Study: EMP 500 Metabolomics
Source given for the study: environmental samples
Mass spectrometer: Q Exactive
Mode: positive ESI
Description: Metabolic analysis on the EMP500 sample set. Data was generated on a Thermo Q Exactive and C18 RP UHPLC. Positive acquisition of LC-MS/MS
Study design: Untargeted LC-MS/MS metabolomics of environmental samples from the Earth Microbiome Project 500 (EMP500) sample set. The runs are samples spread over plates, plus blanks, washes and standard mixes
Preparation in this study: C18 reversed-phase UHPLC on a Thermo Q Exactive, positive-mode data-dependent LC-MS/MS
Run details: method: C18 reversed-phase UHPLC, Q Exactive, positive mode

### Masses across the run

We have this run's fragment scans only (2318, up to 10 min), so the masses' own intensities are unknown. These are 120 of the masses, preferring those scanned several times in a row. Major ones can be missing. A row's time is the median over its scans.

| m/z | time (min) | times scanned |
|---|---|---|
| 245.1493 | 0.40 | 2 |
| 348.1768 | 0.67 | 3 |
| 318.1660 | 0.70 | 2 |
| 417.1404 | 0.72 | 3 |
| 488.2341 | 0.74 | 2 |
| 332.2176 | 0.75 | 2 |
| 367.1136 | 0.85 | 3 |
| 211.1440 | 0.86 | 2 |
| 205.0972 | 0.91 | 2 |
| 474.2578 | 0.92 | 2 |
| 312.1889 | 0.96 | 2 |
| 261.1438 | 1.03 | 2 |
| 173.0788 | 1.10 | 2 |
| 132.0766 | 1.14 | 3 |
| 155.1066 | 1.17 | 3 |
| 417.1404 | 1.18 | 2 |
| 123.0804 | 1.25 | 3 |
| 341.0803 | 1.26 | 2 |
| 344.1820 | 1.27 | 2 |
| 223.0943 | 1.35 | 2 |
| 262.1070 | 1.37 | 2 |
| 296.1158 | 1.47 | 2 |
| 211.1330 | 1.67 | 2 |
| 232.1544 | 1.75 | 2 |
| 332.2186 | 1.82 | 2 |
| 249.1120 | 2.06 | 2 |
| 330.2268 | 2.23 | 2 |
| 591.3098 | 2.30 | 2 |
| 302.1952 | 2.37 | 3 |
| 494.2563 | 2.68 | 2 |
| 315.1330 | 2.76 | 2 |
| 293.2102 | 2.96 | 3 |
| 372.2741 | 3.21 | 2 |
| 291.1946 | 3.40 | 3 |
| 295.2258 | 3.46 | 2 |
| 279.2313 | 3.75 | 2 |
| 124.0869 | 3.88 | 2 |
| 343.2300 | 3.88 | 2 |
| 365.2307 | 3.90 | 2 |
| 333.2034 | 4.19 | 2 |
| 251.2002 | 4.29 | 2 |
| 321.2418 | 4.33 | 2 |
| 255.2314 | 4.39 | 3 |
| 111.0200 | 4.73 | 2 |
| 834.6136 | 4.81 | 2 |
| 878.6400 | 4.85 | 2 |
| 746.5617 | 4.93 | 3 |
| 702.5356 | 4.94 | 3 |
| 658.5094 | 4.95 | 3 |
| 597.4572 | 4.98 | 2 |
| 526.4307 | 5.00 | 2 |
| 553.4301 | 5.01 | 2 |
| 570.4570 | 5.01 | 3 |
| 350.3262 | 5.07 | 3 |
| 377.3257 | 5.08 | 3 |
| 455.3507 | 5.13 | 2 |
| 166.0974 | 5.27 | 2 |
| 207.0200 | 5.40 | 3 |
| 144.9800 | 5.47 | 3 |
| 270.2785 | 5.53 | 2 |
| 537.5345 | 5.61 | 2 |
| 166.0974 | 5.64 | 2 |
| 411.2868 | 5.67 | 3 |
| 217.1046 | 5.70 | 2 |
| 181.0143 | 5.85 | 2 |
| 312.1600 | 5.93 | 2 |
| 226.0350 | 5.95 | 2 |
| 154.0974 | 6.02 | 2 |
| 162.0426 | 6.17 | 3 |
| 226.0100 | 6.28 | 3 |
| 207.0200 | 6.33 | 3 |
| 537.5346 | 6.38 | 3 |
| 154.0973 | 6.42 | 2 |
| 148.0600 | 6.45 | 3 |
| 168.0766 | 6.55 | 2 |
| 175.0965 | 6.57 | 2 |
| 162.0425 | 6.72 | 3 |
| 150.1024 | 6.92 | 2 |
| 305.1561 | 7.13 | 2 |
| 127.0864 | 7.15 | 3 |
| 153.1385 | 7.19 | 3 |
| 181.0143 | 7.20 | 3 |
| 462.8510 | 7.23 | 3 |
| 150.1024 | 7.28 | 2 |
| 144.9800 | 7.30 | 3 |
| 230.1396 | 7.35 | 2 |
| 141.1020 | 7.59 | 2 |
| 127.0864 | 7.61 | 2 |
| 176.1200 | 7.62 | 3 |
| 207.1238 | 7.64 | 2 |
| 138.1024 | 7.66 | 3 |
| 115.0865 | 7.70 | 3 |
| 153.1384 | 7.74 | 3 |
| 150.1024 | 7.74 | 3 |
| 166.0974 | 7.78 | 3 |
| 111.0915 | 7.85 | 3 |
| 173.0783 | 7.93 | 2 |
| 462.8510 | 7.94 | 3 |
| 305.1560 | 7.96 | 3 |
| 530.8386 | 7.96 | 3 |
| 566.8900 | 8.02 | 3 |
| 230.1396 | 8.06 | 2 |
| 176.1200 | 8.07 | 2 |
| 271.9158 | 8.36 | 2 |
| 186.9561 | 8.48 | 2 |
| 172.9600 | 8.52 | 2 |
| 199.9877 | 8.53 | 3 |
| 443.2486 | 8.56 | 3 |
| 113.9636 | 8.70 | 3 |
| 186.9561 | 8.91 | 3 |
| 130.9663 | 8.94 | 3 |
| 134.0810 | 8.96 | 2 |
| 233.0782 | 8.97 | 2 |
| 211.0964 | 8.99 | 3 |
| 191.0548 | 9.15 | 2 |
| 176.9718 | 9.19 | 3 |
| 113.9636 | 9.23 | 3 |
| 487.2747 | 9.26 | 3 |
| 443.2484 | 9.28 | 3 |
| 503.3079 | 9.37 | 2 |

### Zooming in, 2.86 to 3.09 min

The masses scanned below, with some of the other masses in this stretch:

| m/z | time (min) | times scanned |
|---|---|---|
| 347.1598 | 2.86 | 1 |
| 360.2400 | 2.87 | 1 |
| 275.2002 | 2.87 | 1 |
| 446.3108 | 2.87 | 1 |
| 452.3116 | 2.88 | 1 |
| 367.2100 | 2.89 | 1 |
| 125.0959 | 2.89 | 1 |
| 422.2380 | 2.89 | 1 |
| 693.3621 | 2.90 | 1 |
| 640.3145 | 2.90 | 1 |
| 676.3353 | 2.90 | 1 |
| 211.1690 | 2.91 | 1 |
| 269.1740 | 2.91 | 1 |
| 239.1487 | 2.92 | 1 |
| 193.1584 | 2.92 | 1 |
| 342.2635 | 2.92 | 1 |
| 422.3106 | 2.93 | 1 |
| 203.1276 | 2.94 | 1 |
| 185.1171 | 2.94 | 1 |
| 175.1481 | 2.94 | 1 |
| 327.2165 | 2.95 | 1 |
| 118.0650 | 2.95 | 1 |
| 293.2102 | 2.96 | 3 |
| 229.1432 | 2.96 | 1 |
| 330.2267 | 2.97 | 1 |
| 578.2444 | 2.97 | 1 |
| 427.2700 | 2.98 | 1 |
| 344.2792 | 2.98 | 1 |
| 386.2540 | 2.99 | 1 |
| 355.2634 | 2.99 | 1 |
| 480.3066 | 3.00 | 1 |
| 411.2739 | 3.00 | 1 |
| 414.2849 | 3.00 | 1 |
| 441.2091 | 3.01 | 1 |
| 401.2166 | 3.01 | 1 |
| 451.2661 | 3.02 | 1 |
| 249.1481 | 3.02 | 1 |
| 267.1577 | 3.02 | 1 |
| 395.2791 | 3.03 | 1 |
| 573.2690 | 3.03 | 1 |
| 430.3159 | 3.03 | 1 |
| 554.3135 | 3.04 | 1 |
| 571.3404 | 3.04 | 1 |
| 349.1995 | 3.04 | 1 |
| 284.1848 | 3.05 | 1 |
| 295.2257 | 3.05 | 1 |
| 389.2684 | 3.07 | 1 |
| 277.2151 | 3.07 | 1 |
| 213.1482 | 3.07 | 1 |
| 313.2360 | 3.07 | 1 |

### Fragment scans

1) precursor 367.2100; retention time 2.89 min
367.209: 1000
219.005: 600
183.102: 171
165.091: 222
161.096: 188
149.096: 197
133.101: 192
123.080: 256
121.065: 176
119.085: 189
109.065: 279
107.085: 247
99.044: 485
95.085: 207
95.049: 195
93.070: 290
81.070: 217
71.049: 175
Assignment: Tentative composition C18H32NaO6+.
Peak assignments:
  367.209 C18H32NaO6+ (precursor)
  183.102 C10H15O3+
  165.091 C10H13O2+
  161.096 C11H13O+
  149.096 C10H13O+
  133.101 C10H13+
  123.080 C8H11O+
  121.065 C8H9O+
  119.085 C9H11+
  109.065 C7H9O+
  107.085 C8H11+
  99.044 C5H7O2+
  95.085 C7H11+
  95.049 C6H7O+
  93.070 C7H9+
  81.070 C6H9+
  71.049 C4H7O+

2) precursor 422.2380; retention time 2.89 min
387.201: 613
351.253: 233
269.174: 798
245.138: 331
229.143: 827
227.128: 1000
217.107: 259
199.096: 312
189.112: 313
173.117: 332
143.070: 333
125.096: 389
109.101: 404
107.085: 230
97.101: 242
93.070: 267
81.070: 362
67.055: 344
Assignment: Tentative composition C19H36NO9+.
Peak assignments:
  387.201 C19H31O8+ loss of H2O + NH3
  269.174 C15H25O4+
  245.138 C12H21O5+
  229.143 C12H21O4+
  227.128 C12H19O4+
  217.107 C10H17O5+
  199.096 C10H15O4+
  189.112 C9H17O4+
  173.117 C9H17O3+
  143.070 C7H11O3+
  125.096 C8H13O+
  109.101 C8H13+
  107.085 C8H11+
  97.101 C7H13+
  93.070 C7H9+
  81.070 C6H9+
  67.055 C5H7+

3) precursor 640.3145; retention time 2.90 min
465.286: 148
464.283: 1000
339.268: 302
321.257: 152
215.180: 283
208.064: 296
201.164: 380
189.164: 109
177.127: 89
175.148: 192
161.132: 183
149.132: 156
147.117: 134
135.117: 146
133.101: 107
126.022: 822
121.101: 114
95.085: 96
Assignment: Tentative composition C32H50NO10S+.
Peak assignments:
  464.283 C26H42NO4S+
  339.268 C24H35O+
  321.257 C24H33+
  215.180 C16H23+
  208.064 C7H14NO4S+
  201.164 C15H21+
  189.164 C14H21+
  177.127 C12H17O+
  175.148 C13H19+
  161.132 C12H17+
  149.132 C11H17+
  147.117 C11H15+
  135.117 C10H15+
  133.101 C10H13+
  126.022 C2H8NO3S+
  121.101 C9H13+
  95.085 C7H11+

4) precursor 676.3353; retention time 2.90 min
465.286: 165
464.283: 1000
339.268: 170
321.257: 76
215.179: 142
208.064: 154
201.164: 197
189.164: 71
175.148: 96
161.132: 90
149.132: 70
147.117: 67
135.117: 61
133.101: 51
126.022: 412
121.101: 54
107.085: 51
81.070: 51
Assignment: C32H54NO12S+; most likely C32H53NO12S as [M+H]+. No structure assigned.
Structure candidates for C32H53NO12S [M+H]+, most likely first:
  CC(CCC(=O)NCCS(=O)(=O)O)C1CCC2C3C(O)CC4CC(OC5OC(C(=O)O)C(O)C(O)C5O)CCC4(C)C3CCC12C (in silico): 0.19
  something else: 0.81
Peak assignments:
  339.268 C24H35O+
  321.257 C24H33+
  215.179 C16H23+
  208.064 C7H14NO4S+
  201.164 C15H21+
  189.164 C14H21+
  175.148 C13H19+
  161.132 C12H17+
  149.132 C11H17+
  147.117 C11H15+
  135.117 C10H15+
  133.101 C10H13+
  126.022 C2H8NO3S+
  121.101 C9H13+
  107.085 C8H11+
  81.070 C6H9+

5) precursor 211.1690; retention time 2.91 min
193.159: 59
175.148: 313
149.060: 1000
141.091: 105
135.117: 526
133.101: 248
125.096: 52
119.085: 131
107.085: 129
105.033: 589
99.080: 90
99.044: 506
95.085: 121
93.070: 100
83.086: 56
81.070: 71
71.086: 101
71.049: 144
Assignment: C13H23O2+; most likely C13H22O2 as [M+H]+. No structure assigned.
Peak assignments:
  193.159 C13H21O+ loss of H2O
  175.148 C13H19+ loss of 2 H2O
  141.091 C8H13O2+ loss of C5H10
  135.117 C10H15+ loss of C3H8O2
  133.101 C10H13+
  125.096 C8H13O+ loss of C5H10O
  107.085 C8H11+
  99.080 C6H11O+
  99.044 C5H7O2+
  95.085 C7H11+
  93.070 C7H9+
  83.086 C6H11+
  81.070 C6H9+
  71.086 C5H11+
  71.049 C4H7O+

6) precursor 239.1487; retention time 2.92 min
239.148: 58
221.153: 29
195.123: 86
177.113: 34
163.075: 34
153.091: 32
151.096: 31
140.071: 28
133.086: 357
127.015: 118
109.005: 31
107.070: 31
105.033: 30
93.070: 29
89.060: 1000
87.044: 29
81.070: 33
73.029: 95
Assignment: [M+H]+ of C10H22O6, probably pentaethylene glycol, OCCOCCOCCOCCOCCO.
Structure candidates for C10H22O6 [M+H]+, most likely first:
  pentaethylene glycol, OCCOCCOCCOCCOCCO: 0.84
  something else: 0.16
Peak assignments:
  239.148 C10H23O6+ (precursor)
  195.123 C8H19O5+ loss of C2H4O
  133.086 C6H13O3+ from *CCOCCOCCO
  89.060 C4H9O2+ from *CCOCCO
  73.029 C3H5O2+

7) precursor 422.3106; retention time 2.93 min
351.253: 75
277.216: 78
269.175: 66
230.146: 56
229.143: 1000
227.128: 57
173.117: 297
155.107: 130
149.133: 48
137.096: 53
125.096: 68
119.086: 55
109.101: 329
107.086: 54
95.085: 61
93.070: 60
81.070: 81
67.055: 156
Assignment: A weak lead: MG 18:1;O3, C21H40O7, [M+NH4]+.
Peak assignments:
  351.253 C21H35O4+
  277.216 C18H29O2+
  229.143 C12H21O4+
  227.128 C12H19O4+
  173.117 C9H17O3+
  155.107 C9H15O2+
  149.133 C11H17+
  137.096 C9H13O+
  125.096 C8H13O+
  119.086 C9H11+
  109.101 C8H13+
  107.086 C8H11+
  95.085 C7H11+
  93.070 C7H9+
  81.070 C6H9+
  67.055 C5H7+

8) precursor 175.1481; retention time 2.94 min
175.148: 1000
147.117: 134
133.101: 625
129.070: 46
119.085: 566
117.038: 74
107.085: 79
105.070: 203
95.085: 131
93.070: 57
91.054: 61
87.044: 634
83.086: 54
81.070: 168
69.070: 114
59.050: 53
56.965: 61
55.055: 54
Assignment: Comes out with scan 5, and the two masses fit one molecule, C13H22O2, as [M+H]+ there and [M+H-2H2O]+ here. So this ion is probably C13H19+.
Peak assignments:
  175.148 C13H19+ (precursor)
  147.117 C11H15+ loss of C2H4
  133.101 C10H13+ loss of C3H6
  119.085 C9H11+ loss of C4H8
  107.085 C8H11+ loss of C5H8
  105.070 C8H9+ loss of C5H10
  95.085 C7H11+ loss of C6H8
  93.070 C7H9+ loss of C6H10
  91.054 C7H7+ loss of C6H12
  83.086 C6H11+ loss of C7H8
  81.070 C6H9+ loss of C7H10
  69.070 C5H9+
  55.055 C4H7+

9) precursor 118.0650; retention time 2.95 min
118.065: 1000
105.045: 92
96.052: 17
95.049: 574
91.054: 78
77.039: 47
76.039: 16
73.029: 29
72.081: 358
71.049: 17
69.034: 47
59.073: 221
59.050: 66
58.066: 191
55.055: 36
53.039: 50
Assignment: Ion formula C8H8N+; adduct and structure open.

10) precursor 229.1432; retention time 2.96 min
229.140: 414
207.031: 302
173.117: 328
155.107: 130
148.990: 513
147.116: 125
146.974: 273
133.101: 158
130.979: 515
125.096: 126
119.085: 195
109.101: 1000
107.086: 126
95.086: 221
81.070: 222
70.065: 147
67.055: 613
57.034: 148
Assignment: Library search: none. No formula scored well. Small ions: 155.107 C9H15O2+, 125.096 C8H13O+, 109.101 C8H13+, 107.086 C8H11+, 95.086 C7H11+, 81.070 C6H9+, 70.065 C4H8N+, 67.055 C5H7+, 57.034 C3H5O+.

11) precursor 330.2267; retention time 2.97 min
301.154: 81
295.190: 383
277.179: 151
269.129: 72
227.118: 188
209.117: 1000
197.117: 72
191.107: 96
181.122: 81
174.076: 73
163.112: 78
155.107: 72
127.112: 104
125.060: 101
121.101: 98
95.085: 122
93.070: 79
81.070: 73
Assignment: C17H32NO5+; most likely C17H28O5 as [M+NH4]+. No structure assigned. Much of the strong signal is not assigned to this ion.

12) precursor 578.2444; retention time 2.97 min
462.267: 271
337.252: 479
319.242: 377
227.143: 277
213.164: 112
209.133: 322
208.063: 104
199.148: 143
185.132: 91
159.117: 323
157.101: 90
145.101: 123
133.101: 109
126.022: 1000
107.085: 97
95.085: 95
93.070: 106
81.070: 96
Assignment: [M+H-H2O]+ of C26H45NO10S2; a weak lead is 3-Sulfocholyltaurine, CC(CCC(=O)NCCS(=O)(=O)O)C1CCC2C3C(O)CC4CC(OS(=O)(=O)O)CCC4(C)C3CC(O)C12C or something close to it.
Structure candidates, most likely first:
  3-Sulfocholyltaurine, CC(CCC(=O)NCCS(=O)(=O)O)C1CCC2C3C(O)CC4CC(OS(=O)(=O)O)CCC4(C)C3CC(O)C12C as [M+H-H2O]+: 0.20
  CC(CCC(=O)NCCS(=O)(=O)O)C1CCC2C3C(OS(=O)(=O)O)CC4CC(O)CCC4(C)C3CC(O)C12C as [M+H-H2O]+: 0.07
  CC(CCC(=O)NCCS(=O)(=O)O)C1CCC2C3C(O)C=C4CC(OS(=O)(=O)O)CCC4(C)C3CCC12C as [M+H]+: 0.06
  something else: 0.67
Peak assignments:
  462.267 C22H40NO9+
  337.252 C24H33O+
  319.242 C24H31+
  227.143 C16H19O+
  213.164 C16H21+
  209.133 C16H17+
  208.063 C7H14NO4S+
  199.148 C15H19+
  185.132 C14H17+
  159.117 C12H15+
  157.101 C12H13+
  145.101 C11H13+
  133.101 C10H13+
  126.022 C2H8NO3S+
  107.085 C8H11+
  95.085 C7H11+
  93.070 C7H9+
  81.070 C6H9+

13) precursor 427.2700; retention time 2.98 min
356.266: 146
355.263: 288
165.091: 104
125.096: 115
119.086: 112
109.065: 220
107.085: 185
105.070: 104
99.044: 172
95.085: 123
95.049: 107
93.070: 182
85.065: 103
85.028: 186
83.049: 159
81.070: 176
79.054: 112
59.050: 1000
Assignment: Tentative composition C23H39O7+. Another ion of the same compound would help confirm this.
Peak assignments:
  165.091 C10H13O2+
  125.096 C8H13O+
  119.086 C9H11+
  109.065 C7H9O+
  107.085 C8H11+
  105.070 C8H9+
  99.044 C5H7O2+
  95.085 C7H11+
  95.049 C6H7O+
  93.070 C7H9+
  85.065 C5H9O+
  85.028 C4H5O2+
  83.049 C5H7O+
  81.070 C6H9+
  79.054 C6H7+
  59.050 C3H7O+

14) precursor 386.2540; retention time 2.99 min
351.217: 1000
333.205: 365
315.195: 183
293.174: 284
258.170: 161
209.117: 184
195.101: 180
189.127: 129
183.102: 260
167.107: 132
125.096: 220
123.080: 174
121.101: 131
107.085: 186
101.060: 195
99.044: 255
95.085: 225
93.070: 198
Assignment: Tentative composition C20H36NO6+.
Peak assignments:
  351.217 C20H31O5+ loss of H2O + NH3
  333.205 C20H29O4+ loss of 2 H2O + NH3
  315.195 C20H27O3+
  293.174 C17H25O4+
  258.170 C13H24NO4+
  209.117 C12H17O3+
  195.101 C11H15O3+
  189.127 C13H17O+
  183.102 C10H15O3+
  167.107 C10H15O2+
  125.096 C8H13O+
  123.080 C8H11O+
  121.101 C9H13+
  107.085 C8H11+
  101.060 C5H9O2+
  99.044 C5H7O2+
  95.085 C7H11+
  93.070 C7H9+

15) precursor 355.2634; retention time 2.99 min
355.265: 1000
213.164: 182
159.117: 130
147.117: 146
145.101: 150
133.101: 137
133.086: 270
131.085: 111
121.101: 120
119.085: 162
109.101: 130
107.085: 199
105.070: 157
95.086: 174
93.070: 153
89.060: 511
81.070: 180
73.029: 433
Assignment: C24H35O2+; most likely C24H38O4 as [M+H-2H2O]+. No structure assigned.
Structure candidates for C24H38O4 [M+H-2H2O]+, most likely first:
  Apocholic acid, CC(CCC(=O)O)C1CCC2=C3CCC4CC(O)CCC4(C)C3CC(O)C21C: 0.17
  CC(CCC(=O)O)C1CCC2C3C(O)CC4CCC=CC4(C)C3CC(O)C12C: 0.06
  something else: 0.77
Peak assignments:
  355.265 C24H35O2+ (precursor)
  213.164 C16H21+
  159.117 C12H15+
  147.117 C11H15+
  145.101 C11H13+
  133.101 C10H13+
  131.085 C10H11+
  121.101 C9H13+
  119.085 C9H11+
  109.101 C8H13+
  107.085 C8H11+
  105.070 C8H9+
  95.086 C7H11+
  93.070 C7H9+
  81.070 C6H9+
  73.029 C3H5O2+

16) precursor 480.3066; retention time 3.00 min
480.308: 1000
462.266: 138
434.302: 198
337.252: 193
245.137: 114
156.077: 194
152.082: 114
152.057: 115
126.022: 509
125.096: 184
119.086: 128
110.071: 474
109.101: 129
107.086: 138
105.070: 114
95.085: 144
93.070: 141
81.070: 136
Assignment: Tentative composition C23H47NO7P+. This spectrum alone may not be enough to confirm it.
Peak assignments:
  480.308 C23H47NO7P+ (precursor)
  434.302 C22H45NO5P+ loss of CH2O2
  125.096 C8H13O+
  119.086 C9H11+
  109.101 C8H13+
  107.086 C8H11+
  105.070 C8H9+
  95.085 C7H11+
  93.070 C7H9+
  81.070 C6H9+

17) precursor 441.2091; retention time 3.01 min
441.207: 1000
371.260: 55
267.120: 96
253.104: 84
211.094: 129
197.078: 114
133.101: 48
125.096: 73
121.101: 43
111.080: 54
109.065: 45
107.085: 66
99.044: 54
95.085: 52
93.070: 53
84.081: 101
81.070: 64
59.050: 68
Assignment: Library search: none. No formula scored well. Small ions: 133.101 C10H13+, 121.101 C9H13+, 107.085 C8H11+, 95.085 C7H11+, 93.070 C7H9+, 84.081 C5H10N+, 81.070 C6H9+, 59.050 C3H7O+.

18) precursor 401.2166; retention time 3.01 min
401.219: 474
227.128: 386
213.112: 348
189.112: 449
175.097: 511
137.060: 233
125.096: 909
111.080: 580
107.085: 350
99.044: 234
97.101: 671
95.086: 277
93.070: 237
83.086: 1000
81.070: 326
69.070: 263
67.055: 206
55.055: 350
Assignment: Tentative composition C20H33O8+.
Peak assignments:
  401.219 C20H33O8+ (precursor)
  227.128 C12H19O4+
  213.112 C11H17O4+
  189.112 C9H17O4+
  175.097 C8H15O4+
  137.060 C8H9O2+
  125.096 C8H13O+
  111.080 C7H11O+
  107.085 C8H11+
  99.044 C5H7O2+
  97.101 C7H13+
  95.086 C7H11+
  93.070 C7H9+
  83.086 C6H11+
  81.070 C6H9+
  69.070 C5H9+
  67.055 C5H7+
  55.055 C4H7+

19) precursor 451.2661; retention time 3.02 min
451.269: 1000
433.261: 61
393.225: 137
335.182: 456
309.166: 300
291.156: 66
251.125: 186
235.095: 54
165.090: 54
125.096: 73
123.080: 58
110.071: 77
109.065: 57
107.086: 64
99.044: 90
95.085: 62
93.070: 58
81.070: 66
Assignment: Tentative composition C25H39O7+. A better scan would help confirm this.

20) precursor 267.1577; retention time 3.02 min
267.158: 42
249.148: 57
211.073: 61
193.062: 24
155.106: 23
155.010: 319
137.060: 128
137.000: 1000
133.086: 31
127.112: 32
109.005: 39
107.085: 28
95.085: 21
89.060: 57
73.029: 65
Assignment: C15H23O4+; most likely C15H22O4 as [M+H]+. No structure assigned. Much of the strong signal is not assigned to this ion.

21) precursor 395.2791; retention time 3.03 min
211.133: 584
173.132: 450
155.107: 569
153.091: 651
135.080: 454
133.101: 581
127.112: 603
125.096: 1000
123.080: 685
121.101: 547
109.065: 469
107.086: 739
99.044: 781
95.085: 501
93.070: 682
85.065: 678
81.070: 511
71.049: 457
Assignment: Tentative composition C23H39O5+.
Peak assignments:
  211.133 C12H19O3+
  173.132 C13H17+
  155.107 C9H15O2+
  153.091 C9H13O2+
  135.080 C9H11O+
  133.101 C10H13+
  127.112 C8H15O+
  125.096 C8H13O+
  123.080 C8H11O+
  121.101 C9H13+
  109.065 C7H9O+
  107.086 C8H11+
  99.044 C5H7O2+
  95.085 C7H11+
  93.070 C7H9+
  85.065 C5H9O+
  81.070 C6H9+
  71.049 C4H7O+

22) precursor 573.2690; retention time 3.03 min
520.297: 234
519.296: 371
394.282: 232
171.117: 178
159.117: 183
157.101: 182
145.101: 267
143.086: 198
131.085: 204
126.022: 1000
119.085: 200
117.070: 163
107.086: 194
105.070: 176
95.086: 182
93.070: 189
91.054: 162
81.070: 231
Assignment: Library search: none. No formula scored well. Small ions: 171.117 C13H15+, 159.117 C12H15+, 157.101 C12H13+, 145.101 C11H13+, 143.086 C11H11+, 131.085 C10H11+, 119.085 C9H11+, 117.070 C9H9+, 107.086 C8H11+, 105.070 C8H9+, 95.086 C7H11+, 93.070 C7H9+, 91.054 C7H7+, 81.070 C6H9+.

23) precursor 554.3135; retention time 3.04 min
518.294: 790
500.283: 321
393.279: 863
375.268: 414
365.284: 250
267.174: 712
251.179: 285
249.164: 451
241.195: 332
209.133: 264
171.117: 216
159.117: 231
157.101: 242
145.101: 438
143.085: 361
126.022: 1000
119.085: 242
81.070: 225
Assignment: C29H48NO7S+; most likely C29H47NO7S as [M+H]+. No structure assigned.
Structure candidates for C29H47NO7S [M+H]+, most likely first:
  CC(CCCC(C)C1CCC2C3C(O)CC4=CC(=O)CCC4(C)C3CC(O)C12C)C(=O)NCCS(=O)(=O)O (in silico): 0.17
  something else: 0.83
Peak assignments:
  518.294 C29H44NO5S+ loss of 2 H2O
  500.283 C29H42NO4S+ loss of 3 H2O
  393.279 C27H37O2+
  375.268 C27H35O+
  365.284 C26H37O+
  267.174 C19H23O+
  251.179 C19H23+
  249.164 C19H21+
  241.195 C18H25+
  209.133 C16H17+
  171.117 C13H15+
  159.117 C12H15+
  157.101 C12H13+
  145.101 C11H13+
  143.085 C11H11+
  126.022 C2H8NO3S+
  119.085 C9H11+
  81.070 C6H9+

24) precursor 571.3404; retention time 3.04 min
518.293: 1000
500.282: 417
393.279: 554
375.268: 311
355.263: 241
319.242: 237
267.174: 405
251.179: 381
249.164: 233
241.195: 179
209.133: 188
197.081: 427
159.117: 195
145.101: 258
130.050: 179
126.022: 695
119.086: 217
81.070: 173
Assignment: Appears at about the same time as scan 23, and the two masses fit one molecule, C29H47NO7S, as [M+H]+ there and [M+NH4]+ here. The ion is then C29H51N2O7S+.
Peak assignments:
  518.293 C29H44NO5S+ loss of 2 H2O + NH3
  500.282 C29H42NO4S+
  355.263 C24H35O2+
  319.242 C16H35N2O2S+
  241.195 C18H25+
  197.081 C10H13O4+
  159.117 C12H15+
  145.101 C11H13+
  130.050 C5H8NO3+
  126.022 C2H8NO3S+
  119.086 C9H11+
  81.070 C6H9+

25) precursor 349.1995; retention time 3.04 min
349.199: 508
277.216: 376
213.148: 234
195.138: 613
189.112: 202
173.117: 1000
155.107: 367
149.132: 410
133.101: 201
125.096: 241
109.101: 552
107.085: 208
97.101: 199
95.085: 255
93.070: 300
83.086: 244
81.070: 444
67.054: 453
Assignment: Tentative composition C20H29O5+. A better scan would help confirm this.
Peak assignments:
  349.199 C20H29O5+ (precursor)
  277.216 C18H29O2+ loss of C2O3
  213.148 C12H21O3+
  195.138 C12H19O2+
  189.112 C9H17O4+
  173.117 C9H17O3+
  155.107 C9H15O2+
  149.132 C11H17+
  133.101 C10H13+
  125.096 C8H13O+
  109.101 C8H13+
  107.085 C8H11+
  97.101 C7H13+
  95.085 C7H11+
  93.070 C7H9+
  83.086 C6H11+
  81.070 C6H9+
  67.054 C5H7+

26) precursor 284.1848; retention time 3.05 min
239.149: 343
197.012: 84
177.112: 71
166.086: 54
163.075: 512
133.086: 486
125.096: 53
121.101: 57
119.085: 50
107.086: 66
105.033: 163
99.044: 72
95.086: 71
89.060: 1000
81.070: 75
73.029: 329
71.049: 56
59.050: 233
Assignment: C15H26NO4+; most likely C15H22O4 as [M+NH4]+. No structure assigned. A better scan would help confirm this.
Peak assignments:
  166.086 C9H12NO2+
  125.096 C8H13O+
  121.101 C9H13+
  119.085 C9H11+
  107.086 C8H11+
  105.033 C7H5O+
  99.044 C5H7O2+
  95.086 C7H11+
  81.070 C6H9+
  73.029 C3H5O2+
  71.049 C4H7O+
  59.050 C3H7O+

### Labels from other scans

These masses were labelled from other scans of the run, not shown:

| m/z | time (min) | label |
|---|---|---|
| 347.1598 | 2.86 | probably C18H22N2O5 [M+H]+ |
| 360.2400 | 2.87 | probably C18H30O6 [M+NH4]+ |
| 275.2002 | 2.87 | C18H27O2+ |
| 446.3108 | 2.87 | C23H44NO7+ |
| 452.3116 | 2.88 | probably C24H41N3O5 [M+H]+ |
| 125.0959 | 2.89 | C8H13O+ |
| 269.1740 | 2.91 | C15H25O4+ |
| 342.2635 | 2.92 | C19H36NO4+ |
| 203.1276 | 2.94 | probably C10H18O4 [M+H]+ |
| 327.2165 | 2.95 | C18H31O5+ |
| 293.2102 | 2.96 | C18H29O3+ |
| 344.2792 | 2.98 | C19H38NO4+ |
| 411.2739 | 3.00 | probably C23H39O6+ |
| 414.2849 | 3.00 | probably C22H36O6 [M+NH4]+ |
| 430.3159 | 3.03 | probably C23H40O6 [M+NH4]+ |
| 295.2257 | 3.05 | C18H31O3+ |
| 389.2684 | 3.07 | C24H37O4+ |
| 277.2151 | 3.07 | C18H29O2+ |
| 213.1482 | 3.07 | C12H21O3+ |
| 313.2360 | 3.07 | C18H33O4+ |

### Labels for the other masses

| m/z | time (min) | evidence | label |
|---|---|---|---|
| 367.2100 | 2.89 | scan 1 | tentatively C18H32NaO6+ |
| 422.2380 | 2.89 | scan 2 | tentatively C19H36NO9+ |
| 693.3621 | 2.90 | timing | probably [M+NH4]+ of the molecule that gives 676.3353 (C32H53NO12S) |
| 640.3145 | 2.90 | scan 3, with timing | probably [M+H-2H2O]+ of the molecule that gives 676.3353 (C32H53NO12S) |
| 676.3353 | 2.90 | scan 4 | probably C32H53NO12S [M+H]+ |
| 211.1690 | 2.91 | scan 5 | probably C13H22O2 [M+H]+ |
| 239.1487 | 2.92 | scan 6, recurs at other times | likely pentaethylene glycol, C10H22O6 [M+H]+, usually a lab contaminant (perhaps background, or a peak's tail) |
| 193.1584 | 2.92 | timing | probably [M+H-H2O]+ of the molecule that gives 211.1690 (C13H22O2) |
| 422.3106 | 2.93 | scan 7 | tentatively MG 18:1;O3, C21H40O7 [M+NH4]+ |
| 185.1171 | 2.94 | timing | probably [M+H-H2O]+ of the molecule that gives 203.1276 (C10H18O4) |
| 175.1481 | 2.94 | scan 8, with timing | probably [M+H-2H2O]+ of the molecule that gives 211.1690 (C13H22O2) |
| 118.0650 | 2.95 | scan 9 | probably C8H8N+ |
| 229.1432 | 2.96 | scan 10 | no label |
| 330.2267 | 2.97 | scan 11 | probably C17H28O5 [M+NH4]+ (the spectrum may be mixed) |
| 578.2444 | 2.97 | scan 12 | tentatively 3-Sulfocholyltaurine or an isomer, C26H45NO10S2 [M+H-H2O]+ |
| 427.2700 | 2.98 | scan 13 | tentatively C23H39O7+ |
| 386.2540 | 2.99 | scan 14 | tentatively C20H36NO6+ |
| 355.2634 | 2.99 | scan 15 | probably C24H38O4 [M+H-2H2O]+ |
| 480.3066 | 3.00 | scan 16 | tentatively C23H47NO7P+ |
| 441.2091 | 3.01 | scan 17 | no label |
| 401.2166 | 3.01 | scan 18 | tentatively C20H33O8+ |
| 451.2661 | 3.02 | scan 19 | tentatively C25H39O7+ |
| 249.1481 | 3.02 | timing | probably [M+H-H2O]+ of the molecule that gives 267.1577 (C15H22O4) |
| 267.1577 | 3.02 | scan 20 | probably C15H22O4 [M+H]+ (the spectrum may be mixed) |
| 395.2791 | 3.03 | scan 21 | tentatively C23H39O5+ |
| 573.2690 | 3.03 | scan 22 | no label |
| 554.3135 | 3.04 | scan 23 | probably C29H47NO7S [M+H]+ |
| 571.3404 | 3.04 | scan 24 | tentatively C29H51N2O7S+ |
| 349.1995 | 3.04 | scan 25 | tentatively C20H29O5+ |
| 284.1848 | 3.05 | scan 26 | probably C15H22O4 [M+NH4]+ |

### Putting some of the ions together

- At 2.90 min, 3 masses probably come from one molecule, C32H53NO12S: 676.3353 [M+H]+, 693.3621 [M+NH4]+ and 640.3145 [M+H-2H2O]+.
- At 2.91 min, 3 masses probably come from one molecule, C13H22O2: 211.1690 [M+H]+, 193.1584 [M+H-H2O]+ and 175.1481 [M+H-2H2O]+.
- At 2.94 min, 2 masses probably come from one molecule, C10H18O4: 203.1276 [M+H]+ and 185.1171 [M+H-H2O]+.
- At 3.02 min, 2 masses probably come from one molecule, C15H22O4: 267.1577 [M+H]+ and 249.1481 [M+H-H2O]+.